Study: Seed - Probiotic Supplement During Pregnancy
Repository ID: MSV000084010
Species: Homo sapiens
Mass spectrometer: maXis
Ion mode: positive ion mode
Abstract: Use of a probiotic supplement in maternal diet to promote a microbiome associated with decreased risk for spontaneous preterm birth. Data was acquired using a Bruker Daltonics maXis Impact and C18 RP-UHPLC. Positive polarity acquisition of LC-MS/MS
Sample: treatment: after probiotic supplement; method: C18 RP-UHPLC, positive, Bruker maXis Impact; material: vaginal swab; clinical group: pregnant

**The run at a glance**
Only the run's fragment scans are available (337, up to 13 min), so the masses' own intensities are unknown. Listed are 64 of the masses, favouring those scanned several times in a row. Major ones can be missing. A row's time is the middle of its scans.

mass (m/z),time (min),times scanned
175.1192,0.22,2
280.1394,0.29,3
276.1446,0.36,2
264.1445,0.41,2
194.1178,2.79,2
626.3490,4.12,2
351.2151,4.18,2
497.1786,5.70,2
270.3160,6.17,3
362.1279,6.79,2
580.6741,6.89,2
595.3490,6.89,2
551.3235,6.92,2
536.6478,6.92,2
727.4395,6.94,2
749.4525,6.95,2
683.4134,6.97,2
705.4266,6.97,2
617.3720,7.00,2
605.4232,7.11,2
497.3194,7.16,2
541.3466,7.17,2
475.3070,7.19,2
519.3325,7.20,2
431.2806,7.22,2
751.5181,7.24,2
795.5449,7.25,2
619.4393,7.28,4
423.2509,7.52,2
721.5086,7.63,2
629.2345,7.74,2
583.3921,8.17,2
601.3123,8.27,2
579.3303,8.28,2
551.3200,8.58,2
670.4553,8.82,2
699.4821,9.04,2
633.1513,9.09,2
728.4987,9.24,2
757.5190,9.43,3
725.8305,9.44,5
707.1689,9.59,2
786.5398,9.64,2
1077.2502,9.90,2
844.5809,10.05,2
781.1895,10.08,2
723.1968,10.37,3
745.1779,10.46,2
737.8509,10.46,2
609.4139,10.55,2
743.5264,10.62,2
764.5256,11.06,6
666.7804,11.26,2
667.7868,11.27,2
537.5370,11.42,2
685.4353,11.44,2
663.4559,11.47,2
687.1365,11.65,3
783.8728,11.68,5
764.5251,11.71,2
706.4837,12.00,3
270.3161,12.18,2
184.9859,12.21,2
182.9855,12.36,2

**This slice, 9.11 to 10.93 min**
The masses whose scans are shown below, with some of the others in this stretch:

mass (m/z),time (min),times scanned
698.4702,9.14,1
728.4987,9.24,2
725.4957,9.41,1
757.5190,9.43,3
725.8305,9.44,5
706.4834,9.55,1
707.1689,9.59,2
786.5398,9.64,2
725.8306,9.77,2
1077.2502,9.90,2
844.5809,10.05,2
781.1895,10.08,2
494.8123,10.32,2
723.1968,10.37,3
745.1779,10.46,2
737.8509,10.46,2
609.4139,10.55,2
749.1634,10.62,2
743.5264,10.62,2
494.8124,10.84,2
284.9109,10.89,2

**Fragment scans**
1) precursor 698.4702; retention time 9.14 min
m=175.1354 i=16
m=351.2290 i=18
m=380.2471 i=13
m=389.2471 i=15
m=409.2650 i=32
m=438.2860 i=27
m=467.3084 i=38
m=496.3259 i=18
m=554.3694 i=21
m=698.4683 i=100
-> Tentative composition C38H69NO8P+. This scan alone may not settle the call.

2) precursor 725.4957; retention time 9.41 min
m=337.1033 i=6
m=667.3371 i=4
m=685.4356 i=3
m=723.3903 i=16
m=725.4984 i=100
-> Tentative composition C39H75KO7P+. This ion alone may not settle the call.

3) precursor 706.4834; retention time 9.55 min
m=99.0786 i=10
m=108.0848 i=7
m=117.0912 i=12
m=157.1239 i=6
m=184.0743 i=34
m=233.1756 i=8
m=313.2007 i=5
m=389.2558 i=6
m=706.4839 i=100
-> [M+H]+ of PC O-32:7, C40H68NO7P (rule-based lipid annotation). Only the total of carbons and double bonds is known.
Peaks: 117.0912 C6H13O2+; 157.1239 C9H17O2+; 233.1756 C12H25O4+; 706.4839 C40H69NO7P+ (precursor)

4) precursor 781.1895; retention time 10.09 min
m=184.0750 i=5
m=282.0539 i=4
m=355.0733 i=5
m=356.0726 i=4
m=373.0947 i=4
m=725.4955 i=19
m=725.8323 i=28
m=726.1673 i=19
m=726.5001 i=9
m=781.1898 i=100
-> Reads as siloxane background ion. This scan alone may not settle the call. Estimated probability 0.92.

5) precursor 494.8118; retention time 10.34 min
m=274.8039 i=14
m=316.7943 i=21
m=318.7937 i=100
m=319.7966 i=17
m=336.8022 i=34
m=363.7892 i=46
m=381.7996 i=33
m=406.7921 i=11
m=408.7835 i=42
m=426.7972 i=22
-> Reads as inorganic or metal-containing ion. Estimated probability 0.80.

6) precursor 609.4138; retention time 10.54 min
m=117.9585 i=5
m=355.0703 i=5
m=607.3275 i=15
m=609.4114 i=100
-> Reads as siloxane background ion. This scan alone may not settle the call. Estimated probability 0.93.

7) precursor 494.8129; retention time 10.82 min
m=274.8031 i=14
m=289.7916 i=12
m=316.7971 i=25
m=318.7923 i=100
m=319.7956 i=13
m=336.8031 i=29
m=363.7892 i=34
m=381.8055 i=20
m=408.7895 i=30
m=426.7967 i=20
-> Reads as inorganic or metal-containing ion. Estimated probability 0.80.

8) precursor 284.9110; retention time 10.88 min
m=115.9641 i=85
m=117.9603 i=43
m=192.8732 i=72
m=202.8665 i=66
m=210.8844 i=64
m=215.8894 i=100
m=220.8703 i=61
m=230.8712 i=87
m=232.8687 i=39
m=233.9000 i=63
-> Reads as inorganic or metal-containing ion. Estimated probability 0.80.

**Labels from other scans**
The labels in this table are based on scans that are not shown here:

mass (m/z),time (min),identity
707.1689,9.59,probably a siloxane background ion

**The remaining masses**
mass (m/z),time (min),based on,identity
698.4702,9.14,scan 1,tentatively C38H69NO8P+
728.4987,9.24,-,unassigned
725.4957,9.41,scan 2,tentatively C39H75KO7P+
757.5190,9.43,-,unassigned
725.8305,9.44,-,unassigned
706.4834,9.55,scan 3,"PC O-32:7, C40H68NO7P [M+H]+"
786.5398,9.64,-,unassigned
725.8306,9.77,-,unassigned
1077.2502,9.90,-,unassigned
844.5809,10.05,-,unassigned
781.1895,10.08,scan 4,probably a siloxane background ion
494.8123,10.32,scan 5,probably an inorganic or metal-containing ion
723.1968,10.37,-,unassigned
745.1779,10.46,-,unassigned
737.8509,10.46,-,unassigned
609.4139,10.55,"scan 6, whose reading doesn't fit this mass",unassigned
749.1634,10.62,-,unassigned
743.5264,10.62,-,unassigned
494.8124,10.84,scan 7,probably an inorganic or metal-containing ion
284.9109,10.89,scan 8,probably an inorganic or metal-containing ion